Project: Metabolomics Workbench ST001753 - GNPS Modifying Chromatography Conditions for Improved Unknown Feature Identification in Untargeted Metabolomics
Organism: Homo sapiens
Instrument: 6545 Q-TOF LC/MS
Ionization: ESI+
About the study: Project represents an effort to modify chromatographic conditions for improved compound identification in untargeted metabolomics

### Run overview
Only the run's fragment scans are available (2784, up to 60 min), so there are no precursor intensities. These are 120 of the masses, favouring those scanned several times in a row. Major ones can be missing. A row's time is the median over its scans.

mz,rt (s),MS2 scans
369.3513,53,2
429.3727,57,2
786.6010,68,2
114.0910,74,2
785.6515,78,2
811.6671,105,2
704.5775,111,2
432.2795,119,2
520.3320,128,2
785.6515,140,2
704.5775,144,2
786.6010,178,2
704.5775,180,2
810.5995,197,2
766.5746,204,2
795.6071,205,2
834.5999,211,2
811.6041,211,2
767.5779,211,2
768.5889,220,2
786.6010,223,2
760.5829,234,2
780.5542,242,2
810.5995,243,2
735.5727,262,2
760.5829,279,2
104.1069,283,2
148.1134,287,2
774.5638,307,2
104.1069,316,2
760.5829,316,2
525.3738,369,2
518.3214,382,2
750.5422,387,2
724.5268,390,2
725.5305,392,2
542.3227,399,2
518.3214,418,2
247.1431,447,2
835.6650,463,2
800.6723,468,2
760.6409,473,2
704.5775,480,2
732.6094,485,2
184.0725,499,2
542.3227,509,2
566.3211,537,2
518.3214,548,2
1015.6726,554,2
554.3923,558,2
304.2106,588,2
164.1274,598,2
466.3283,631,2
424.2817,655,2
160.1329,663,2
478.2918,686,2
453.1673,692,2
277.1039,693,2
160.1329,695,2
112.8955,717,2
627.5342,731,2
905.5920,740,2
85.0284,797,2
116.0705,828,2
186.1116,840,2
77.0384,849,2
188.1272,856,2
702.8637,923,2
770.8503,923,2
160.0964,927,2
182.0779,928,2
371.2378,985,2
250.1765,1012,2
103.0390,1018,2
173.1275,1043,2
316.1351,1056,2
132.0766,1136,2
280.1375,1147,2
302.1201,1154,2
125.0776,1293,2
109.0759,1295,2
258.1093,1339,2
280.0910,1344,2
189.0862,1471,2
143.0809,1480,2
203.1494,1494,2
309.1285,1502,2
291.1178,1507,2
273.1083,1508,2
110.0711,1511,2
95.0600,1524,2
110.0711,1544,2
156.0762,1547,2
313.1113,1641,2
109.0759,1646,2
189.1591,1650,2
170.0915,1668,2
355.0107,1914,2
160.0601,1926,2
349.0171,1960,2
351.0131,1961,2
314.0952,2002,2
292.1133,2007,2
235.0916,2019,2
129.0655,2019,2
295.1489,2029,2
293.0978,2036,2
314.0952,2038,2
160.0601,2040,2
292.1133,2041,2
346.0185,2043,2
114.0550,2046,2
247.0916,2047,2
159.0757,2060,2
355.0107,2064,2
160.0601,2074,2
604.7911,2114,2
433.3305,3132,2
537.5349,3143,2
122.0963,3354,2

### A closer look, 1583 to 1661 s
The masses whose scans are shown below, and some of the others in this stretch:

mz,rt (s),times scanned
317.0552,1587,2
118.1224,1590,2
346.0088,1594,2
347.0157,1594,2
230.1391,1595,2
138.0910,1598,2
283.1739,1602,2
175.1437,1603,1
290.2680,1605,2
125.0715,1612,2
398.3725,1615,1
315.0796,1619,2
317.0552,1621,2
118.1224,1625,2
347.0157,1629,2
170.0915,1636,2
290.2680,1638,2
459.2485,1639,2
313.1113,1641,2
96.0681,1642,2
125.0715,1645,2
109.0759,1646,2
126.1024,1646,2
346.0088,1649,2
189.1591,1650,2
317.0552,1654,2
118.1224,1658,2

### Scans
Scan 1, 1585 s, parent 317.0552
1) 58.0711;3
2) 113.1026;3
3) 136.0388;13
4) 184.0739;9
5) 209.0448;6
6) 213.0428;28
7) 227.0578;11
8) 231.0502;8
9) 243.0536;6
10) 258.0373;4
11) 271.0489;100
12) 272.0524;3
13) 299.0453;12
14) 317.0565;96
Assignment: Ranked ion formulas (unconfirmed): C13H14N2NaO4S+ 0.11. Precursor loses H2O to 299.0453, CH2O2 to 271.0489.

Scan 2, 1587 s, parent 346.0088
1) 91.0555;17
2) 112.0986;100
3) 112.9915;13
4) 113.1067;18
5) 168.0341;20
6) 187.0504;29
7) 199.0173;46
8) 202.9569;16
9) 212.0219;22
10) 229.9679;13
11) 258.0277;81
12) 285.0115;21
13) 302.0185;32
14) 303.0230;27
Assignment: Precursor loses CO2 to 302.0185. By mass alone: 113.1067 C6H13N2+.

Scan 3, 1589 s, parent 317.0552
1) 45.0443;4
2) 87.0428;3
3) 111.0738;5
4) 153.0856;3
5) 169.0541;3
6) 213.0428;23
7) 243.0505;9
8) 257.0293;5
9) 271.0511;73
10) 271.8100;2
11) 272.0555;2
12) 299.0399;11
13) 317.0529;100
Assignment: Ranked ion formulas (unconfirmed): C13H14N2NaO4S+ 0.10. Precursor loses CH2O2 to 271.0511.

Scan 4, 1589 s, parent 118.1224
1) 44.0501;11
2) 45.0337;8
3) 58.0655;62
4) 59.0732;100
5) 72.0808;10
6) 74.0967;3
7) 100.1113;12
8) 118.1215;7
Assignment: Likely N,N-Diethylethanolamine, CCN(CC)CCO (C6H15NO, [M+H]+). Confidence 0.80.
Ranked candidates for C6H15NO [M+H]+: N,N-Diethylethanolamine, CCN(CC)CCO: 80%; none of these: 20%
Peak assignments: 118.1215 = C6H16NO+ (precursor); 100.1113 = C6H14N+; 72.0808 = C4H10N+; 58.0655 = C3H8N+; 45.0337 = C2H5O+; 44.0501 = C2H6N+

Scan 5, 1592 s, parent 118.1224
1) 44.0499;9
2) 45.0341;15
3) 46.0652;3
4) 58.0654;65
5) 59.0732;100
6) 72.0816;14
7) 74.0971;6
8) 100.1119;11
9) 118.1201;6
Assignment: Likely N,N-Diethylethanolamine, CCN(CC)CCO (C6H15NO, [M+H]+). Confidence 0.80.
Ranked candidates for C6H15NO [M+H]+: N,N-Diethylethanolamine, CCN(CC)CCO: 80%; none of these: 20%
Peak assignments: 100.1119 = C6H14N+; 74.0971 = C4H12N+; 72.0816 = C4H10N+; 58.0654 = C3H8N+; 45.0341 = C2H5O+; 44.0499 = C2H6N+

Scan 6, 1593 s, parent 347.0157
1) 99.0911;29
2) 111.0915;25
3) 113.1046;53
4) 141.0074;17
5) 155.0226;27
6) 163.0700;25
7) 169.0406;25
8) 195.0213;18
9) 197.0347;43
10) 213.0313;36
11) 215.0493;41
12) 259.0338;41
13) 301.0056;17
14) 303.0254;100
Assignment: Precursor loses CO2 to 303.0254. By mass alone: 111.0915 C6H11N2+, 99.0911 C5H11N2+.

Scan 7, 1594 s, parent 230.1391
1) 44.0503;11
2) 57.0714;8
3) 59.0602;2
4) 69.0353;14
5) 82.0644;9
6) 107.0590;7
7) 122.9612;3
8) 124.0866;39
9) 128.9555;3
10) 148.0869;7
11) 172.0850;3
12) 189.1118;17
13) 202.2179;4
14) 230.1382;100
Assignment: Ion formula C12H16N5+; adduct and structure open. This scan alone may not settle the call. Confidence 0.92.
Peak assignments: 230.1382 = C12H16N5+ (precursor); 148.0869 = C8H10N3+; 124.0866 = C6H10N3+; 82.0644 = C5H8N+; 59.0602 = C2H7N2+; 44.0503 = C2H6N+

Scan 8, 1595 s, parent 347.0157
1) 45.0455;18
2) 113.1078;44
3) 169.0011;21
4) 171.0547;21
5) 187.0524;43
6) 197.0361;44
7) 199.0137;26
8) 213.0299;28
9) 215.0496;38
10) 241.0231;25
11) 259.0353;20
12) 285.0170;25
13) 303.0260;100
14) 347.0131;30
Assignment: Precursor loses CO2 to 303.0260. By mass alone: 113.1078 C6H13N2+.

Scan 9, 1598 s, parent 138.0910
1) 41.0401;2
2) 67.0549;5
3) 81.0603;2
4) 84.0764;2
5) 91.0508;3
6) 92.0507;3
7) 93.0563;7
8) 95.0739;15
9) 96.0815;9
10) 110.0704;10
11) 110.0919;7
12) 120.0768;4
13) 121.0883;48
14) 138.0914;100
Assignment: Ion formula C8H12NO+; adduct and structure open. This scan alone may not settle the call. Confidence 0.98.
Ranked candidates: 1-hydroxy-2,3,4-trimethylpyridin-1-ium, Cc1cc[n+](O)c(C)c1C as [M]+: 13%; 1-hydroxy-2,3,6-trimethylpyridin-1-ium, Cc1ccc(C)[n+](O)c1C as [M]+: 10%; 1-hydroxy-2,4,6-trimethylpyridin-1-ium, Cc1cc(C)[n+](O)c(C)c1 as [M]+: 9%; 1-hydroxy-3,4,5-trimethylpyridin-1-ium, Cc1c[n+](O)cc(C)c1C as [M]+: 8%; 2,4,5-trimethyl-1-oxidopyridin-1-ium, Cc1cc(C)[n+]([O-])cc1C as [M+H]+: 3%; none of these: 57%
Peak assignments: 138.0914 = C8H12NO+ (precursor); 121.0883 = C8H11N+•; 96.0815 = C6H10N+; 93.0563 = C6H7N+•; 67.0549 = C5H7+

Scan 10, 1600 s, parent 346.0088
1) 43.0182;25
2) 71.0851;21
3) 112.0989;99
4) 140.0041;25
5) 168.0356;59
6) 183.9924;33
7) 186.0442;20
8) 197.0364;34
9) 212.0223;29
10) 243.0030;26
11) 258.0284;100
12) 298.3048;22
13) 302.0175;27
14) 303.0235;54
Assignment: By mass alone: 71.0851 C5H11+, 43.0182 C2H3O+.

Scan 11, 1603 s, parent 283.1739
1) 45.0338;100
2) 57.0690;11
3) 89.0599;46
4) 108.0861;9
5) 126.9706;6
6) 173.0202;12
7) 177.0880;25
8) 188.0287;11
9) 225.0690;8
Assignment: Tentatively Hexaethylene glycol, OCCOCCOCCOCCOCCOCCO (C12H26O7, [M+H]+). The call may need more than this one scan. Confidence 0.54.
Ranked candidates for C12H26O7 [M+H]+: Hexaethylene glycol, OCCOCCOCCOCCOCCOCCO: 54%; none of these: 46%
Peak assignments: 89.0599 = C4H9O2+; 57.0690 = C4H9+; 45.0338 = C2H5O+

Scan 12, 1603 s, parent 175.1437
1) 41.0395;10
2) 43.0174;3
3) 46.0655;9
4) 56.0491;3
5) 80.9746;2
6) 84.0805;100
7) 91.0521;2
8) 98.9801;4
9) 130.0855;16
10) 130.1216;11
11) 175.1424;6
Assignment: Likely formula C8H18N2O2 ([M+H]+, ion C8H19N2O2+). Confidence 0.96.
Ranked candidates for C8H18N2O2 [M+H]+: N6,N6-Dimethyllysine, CN(C)CCCCC(N)C(=O)O: 38%; none of these: 62%
Peak assignments: 175.1424 = C8H19N2O2+ (precursor); 130.1216 = C7H16NO+; 130.0855 = C6H12NO2+; 84.0805 = C5H10N+; 46.0655 = C2H8N+; 41.0395 = C3H5+

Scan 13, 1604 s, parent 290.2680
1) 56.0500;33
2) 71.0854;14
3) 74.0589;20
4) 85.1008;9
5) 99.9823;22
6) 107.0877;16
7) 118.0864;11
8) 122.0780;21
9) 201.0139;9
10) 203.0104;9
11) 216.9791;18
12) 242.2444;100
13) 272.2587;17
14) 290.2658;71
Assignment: Precursor loses H2O to 272.2587. By mass alone: 118.0864 C5H12NO2+, 85.1008 C6H13+, 74.0589 C3H8NO+, 71.0854 C5H11+, 56.0500 C3H6N+.

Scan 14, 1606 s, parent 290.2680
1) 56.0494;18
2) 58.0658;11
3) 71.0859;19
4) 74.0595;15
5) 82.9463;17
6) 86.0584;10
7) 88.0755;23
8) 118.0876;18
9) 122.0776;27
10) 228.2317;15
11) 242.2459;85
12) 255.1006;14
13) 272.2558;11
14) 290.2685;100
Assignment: Likely formula C16H35NO3 ([M+H]+, ion C16H36NO3+). Confidence 0.80.
Peak assignments: 290.2685 = C16H36NO3+ (precursor); 242.2459 = C15H32NO+; 228.2317 = C14H30NO+; 88.0755 = C4H10NO+; 74.0595 = C3H8NO+; 71.0859 = C5H11+; 58.0658 = C3H8N+; 56.0494 = C3H6N+

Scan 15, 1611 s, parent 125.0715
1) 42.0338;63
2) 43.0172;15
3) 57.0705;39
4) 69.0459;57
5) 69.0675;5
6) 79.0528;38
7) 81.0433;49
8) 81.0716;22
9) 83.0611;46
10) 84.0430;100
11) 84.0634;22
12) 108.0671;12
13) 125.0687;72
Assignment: Precursor loses C2H2O to 83.0611. By mass alone: 83.0611 C4H7N2+, 57.0705 C4H9+, 43.0172 C2H3O+, 42.0338 C2H4N+.

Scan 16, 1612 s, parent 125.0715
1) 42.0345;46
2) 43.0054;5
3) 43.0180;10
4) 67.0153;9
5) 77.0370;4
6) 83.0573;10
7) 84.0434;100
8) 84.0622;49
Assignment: Tentative composition C6H9N2O+. Confidence 0.77.
Peak assignments: 84.0434 = C4H6NO+; 43.0180 = C2H3O+; 42.0345 = C2H4N+

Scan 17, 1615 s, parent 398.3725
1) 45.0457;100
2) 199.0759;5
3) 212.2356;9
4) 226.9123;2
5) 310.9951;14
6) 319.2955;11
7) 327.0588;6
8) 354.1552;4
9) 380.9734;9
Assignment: Ranked ion formulas (unconfirmed): C23H48N3O2+ 0.34.

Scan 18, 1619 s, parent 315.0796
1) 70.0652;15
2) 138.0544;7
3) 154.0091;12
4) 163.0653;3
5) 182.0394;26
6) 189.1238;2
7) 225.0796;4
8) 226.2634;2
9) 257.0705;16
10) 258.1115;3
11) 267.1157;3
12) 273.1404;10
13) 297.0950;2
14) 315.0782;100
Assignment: Ion formula C10H16N2NaO8+; adduct and structure open.

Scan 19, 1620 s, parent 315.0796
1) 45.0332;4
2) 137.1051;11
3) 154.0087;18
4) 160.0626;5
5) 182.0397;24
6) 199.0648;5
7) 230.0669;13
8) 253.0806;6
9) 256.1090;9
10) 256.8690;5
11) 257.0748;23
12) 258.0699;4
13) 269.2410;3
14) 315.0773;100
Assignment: Ion formula C10H16N2NaO8+; adduct and structure open.

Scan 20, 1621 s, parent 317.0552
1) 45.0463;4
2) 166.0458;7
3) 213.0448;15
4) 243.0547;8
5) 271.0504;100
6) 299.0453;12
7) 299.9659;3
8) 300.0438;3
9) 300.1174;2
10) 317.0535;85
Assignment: Ranked ion formulas (unconfirmed): C10H13N4O6S+ 0.13. Precursor loses H2O to 299.0453, CH2O2 to 271.0504.

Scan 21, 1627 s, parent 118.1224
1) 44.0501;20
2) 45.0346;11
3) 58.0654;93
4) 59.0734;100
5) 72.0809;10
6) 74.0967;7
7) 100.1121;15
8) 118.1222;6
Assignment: Likely N,N-Diethylethanolamine, CCN(CC)CCO (C6H15NO, [M+H]+). Confidence 0.80. Likely class: Organonitrogen compounds.
Ranked candidates for C6H15NO [M+H]+: N,N-Diethylethanolamine, CCN(CC)CCO: 80%; none of these: 20%
Peak assignments: 118.1222 = C6H16NO+ (precursor); 100.1121 = C6H14N+; 74.0967 = C4H12N+; 72.0809 = C4H10N+; 58.0654 = C3H8N+; 44.0501 = C2H6N+

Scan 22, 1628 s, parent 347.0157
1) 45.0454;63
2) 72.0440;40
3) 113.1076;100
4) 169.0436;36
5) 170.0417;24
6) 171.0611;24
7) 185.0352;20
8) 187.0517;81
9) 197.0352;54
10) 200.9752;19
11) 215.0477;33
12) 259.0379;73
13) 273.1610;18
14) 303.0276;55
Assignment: Ranked ion formulas (unconfirmed): C9H14N2NaO7P2+ 0.10. Precursor loses CO2 to 303.0276. By mass alone: 113.1076 C6H13N2+, 72.0440 C3H6NO+.

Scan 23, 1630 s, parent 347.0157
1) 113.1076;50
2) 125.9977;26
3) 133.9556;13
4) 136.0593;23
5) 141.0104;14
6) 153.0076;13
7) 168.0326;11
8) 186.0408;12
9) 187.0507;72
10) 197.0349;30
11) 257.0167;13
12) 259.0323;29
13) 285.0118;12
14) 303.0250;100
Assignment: Precursor loses CO2 to 303.0250. By mass alone: 113.1076 C6H13N2+.

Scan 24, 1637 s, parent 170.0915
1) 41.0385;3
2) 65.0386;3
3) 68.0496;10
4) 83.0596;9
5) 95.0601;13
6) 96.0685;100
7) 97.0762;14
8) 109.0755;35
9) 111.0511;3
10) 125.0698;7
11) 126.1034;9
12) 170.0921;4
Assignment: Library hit: 3-methylhistidine; C7H11N3O2; [M+H]+; NC(Cc1cncn1C)C(=O)O.
Peak assignments: 170.0921 = C7H12N3O2+ (precursor); 126.1034 = C6H12N3+; 125.0698 = C6H9N2O+; 109.0755 = C6H9N2+; 97.0762 = C5H9N2+ (*Cc1cncn1C); 95.0601 = C5H7N2+ (*Cc1cncn1C); 83.0596 = C4H7N2+ (*c1cncn1C); 68.0496 = C4H6N+

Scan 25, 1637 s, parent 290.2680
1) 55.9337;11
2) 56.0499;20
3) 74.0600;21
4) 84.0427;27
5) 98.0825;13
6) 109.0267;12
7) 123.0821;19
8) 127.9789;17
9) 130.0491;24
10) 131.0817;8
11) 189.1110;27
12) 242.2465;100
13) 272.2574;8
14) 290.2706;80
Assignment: Ranked ion formulas (unconfirmed): C16H36NO3+ 0.59. Top candidate: [M+H]+ of C16H35NO3. Assuming C16H36NO3+: assigned ions: 272.2574 C16H34NO2+, 242.2465 C15H32NO+, 74.0600 C3H8NO+, 56.0499 C3H6N+.

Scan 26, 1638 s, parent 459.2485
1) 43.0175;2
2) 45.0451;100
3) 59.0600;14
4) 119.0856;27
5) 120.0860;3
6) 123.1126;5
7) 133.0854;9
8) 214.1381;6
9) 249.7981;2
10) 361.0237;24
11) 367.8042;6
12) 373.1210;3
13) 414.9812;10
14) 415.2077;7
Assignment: Ranked ion formulas (unconfirmed): C25H35N2O6+ 0.14. By mass alone: 119.0856 C9H11+, 59.0600 C2H7N2+.

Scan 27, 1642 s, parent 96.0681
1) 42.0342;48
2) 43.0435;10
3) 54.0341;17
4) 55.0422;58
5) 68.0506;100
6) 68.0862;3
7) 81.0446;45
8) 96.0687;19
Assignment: By mass alone: 81.0446 C4H5N2+, 54.0341 C3H4N+, 42.0342 C2H4N+.

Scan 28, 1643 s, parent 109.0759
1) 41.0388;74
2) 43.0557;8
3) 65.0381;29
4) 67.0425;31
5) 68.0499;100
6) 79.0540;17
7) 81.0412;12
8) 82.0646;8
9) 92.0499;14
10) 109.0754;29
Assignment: Ion formula C6H9N2+; adduct and structure open. Confidence 1.00.
Peak assignments: 109.0754 = C6H9N2+ (precursor); 92.0499 = C6H6N+; 82.0646 = C5H8N+; 68.0499 = C4H6N+; 65.0381 = C5H5+; 41.0388 = C3H5+

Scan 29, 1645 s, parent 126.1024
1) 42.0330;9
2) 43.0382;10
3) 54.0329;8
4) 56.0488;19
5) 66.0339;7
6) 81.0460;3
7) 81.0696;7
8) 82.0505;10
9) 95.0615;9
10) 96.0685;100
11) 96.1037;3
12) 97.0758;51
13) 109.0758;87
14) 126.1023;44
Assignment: Likely formula C6H11N3 ([M+H]+, ion C6H12N3+). Confidence 0.97.
Ranked candidates for C6H11N3 [M+H]+: 3-methylhistamine, Cn1cncc1CCN: 37%; 1-Methylhistamine, Cn1cnc(CCN)c1: 5%; none of these: 58%
Peak assignments: 126.1023 = C6H12N3+ (precursor); 109.0758 = C6H9N2+; 97.0758 = C5H9N2+; 66.0339 = C4H4N+; 56.0488 = C3H6N+; 54.0329 = C3H4N+; 42.0330 = C2H4N+

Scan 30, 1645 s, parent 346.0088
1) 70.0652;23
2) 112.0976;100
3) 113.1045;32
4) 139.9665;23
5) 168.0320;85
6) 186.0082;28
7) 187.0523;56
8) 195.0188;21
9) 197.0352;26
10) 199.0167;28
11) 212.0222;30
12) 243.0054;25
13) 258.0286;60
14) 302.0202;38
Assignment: Precursor loses CO2 to 302.0202. By mass alone: 70.0652 C4H8N+. Possible markers: 70.0652 (proline immonium).

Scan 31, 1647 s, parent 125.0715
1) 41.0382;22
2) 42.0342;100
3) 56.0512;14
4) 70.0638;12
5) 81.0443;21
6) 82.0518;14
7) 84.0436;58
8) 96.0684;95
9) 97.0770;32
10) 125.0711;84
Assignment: Tentative composition C6H9N2O+. This scan alone may not settle the call. Confidence 0.84.
Peak assignments: 125.0711 = C6H9N2O+ (precursor); 84.0436 = C4H6NO+; 81.0443 = C4H5N2+; 42.0342 = C2H4N+; 41.0382 = C3H5+

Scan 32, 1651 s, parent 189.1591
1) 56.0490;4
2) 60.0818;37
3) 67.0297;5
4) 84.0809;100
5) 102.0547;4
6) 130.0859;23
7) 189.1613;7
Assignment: Ion formula C9H21N2O2+; adduct and structure open. Confidence 1.00.
Peak assignments: 189.1613 = C9H21N2O2+ (precursor); 130.0859 = C6H12NO2+; 84.0809 = C5H10N+; 67.0297 = C3H3N2+

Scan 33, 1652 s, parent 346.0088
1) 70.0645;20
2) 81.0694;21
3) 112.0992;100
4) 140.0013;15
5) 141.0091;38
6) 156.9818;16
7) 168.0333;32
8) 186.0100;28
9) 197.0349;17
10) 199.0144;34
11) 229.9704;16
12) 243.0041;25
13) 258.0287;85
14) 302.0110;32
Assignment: By mass alone: 81.0694 C6H9+, 70.0645 C4H8N+. Possible markers: 70.0645 (proline immonium).

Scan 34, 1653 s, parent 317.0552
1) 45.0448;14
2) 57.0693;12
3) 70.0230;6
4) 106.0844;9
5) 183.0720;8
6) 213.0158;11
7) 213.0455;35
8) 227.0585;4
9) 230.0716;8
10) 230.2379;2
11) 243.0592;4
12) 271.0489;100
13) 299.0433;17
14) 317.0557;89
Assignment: Ranked ion formulas (unconfirmed): C10H13N4O6S+ 0.17; C13H14N2NaO4S+ 0.11. Precursor loses CH2O2 to 271.0489. By mass alone: 57.0693 C4H9+.

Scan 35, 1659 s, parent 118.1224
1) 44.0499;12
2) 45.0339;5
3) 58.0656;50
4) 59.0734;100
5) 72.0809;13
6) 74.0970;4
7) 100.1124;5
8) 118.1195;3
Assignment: Likely N,N-Diethylethanolamine, CCN(CC)CCO (C6H15NO, [M+H]+). Confidence 0.80.
Ranked candidates for C6H15NO [M+H]+: N,N-Diethylethanolamine, CCN(CC)CCO: 80%; none of these: 20%
Peak assignments: 100.1124 = C6H14N+; 74.0970 = C4H12N+; 72.0809 = C4H10N+; 58.0656 = C3H8N+; 45.0339 = C2H5O+; 44.0499 = C2H6N+

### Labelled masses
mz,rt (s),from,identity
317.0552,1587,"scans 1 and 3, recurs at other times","unassigned (perhaps background, or a peak's tail)"
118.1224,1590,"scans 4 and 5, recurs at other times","likely N,N-Diethylethanolamine, C6H15NO [M+H]+, usually a lab contaminant (perhaps background, or a peak's tail)"
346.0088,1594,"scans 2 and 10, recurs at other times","unassigned (perhaps background, or a peak's tail)"
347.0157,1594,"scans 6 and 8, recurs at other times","unassigned (perhaps background, or a peak's tail)"
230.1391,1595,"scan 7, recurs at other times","probably C12H16N5+ (perhaps background, or a peak's tail)"
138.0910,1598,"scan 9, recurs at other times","probably C8H12NO+ (perhaps background, or a peak's tail)"
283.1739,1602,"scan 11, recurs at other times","tentatively Hexaethylene glycol, C12H26O7 [M+H]+, usually a lab contaminant (perhaps background, or a peak's tail)"
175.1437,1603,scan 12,probably C8H18N2O2 [M+H]+
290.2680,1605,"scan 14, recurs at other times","probably C16H35NO3 [M+H]+ (perhaps background, or a peak's tail)"
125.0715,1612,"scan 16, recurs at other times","tentatively C6H9N2O+ (perhaps background, or a peak's tail)"
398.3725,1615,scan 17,unassigned
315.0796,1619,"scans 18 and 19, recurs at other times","probably C10H16N2NaO8+ (perhaps background, or a peak's tail)"
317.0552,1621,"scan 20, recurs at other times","unassigned (perhaps background, or a peak's tail)"
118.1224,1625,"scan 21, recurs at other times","likely N,N-Diethylethanolamine, C6H15NO [M+H]+, usually a lab contaminant (perhaps background, or a peak's tail)"
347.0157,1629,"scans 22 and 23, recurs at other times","unassigned (perhaps background, or a peak's tail)"
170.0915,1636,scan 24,"putatively 3-methylhistidine, C7H11N3O2 [M+H]+"
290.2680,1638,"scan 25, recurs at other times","unassigned (perhaps background, or a peak's tail)"
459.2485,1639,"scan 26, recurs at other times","unassigned (perhaps background, or a peak's tail)"
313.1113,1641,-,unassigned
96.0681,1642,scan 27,unassigned
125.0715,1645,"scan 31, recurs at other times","tentatively C6H9N2O+ (perhaps background, or a peak's tail)"
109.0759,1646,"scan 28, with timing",probably [M+H-NH3]+ of the molecule that gives 126.1024 (C6H11N3)
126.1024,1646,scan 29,probably C6H11N3 [M+H]+
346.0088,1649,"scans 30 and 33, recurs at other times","unassigned (perhaps background, or a peak's tail)"
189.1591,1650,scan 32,C9H21N2O2+
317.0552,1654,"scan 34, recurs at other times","unassigned (perhaps background, or a peak's tail)"
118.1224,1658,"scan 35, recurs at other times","likely N,N-Diethylethanolamine, C6H15NO [M+H]+, usually a lab contaminant (perhaps background, or a peak's tail)"

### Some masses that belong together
- At 1646 s, 2 masses probably come from one molecule, C6H11N3: 126.1024 [M+H]+ and 109.0759 [M+H-NH3]+.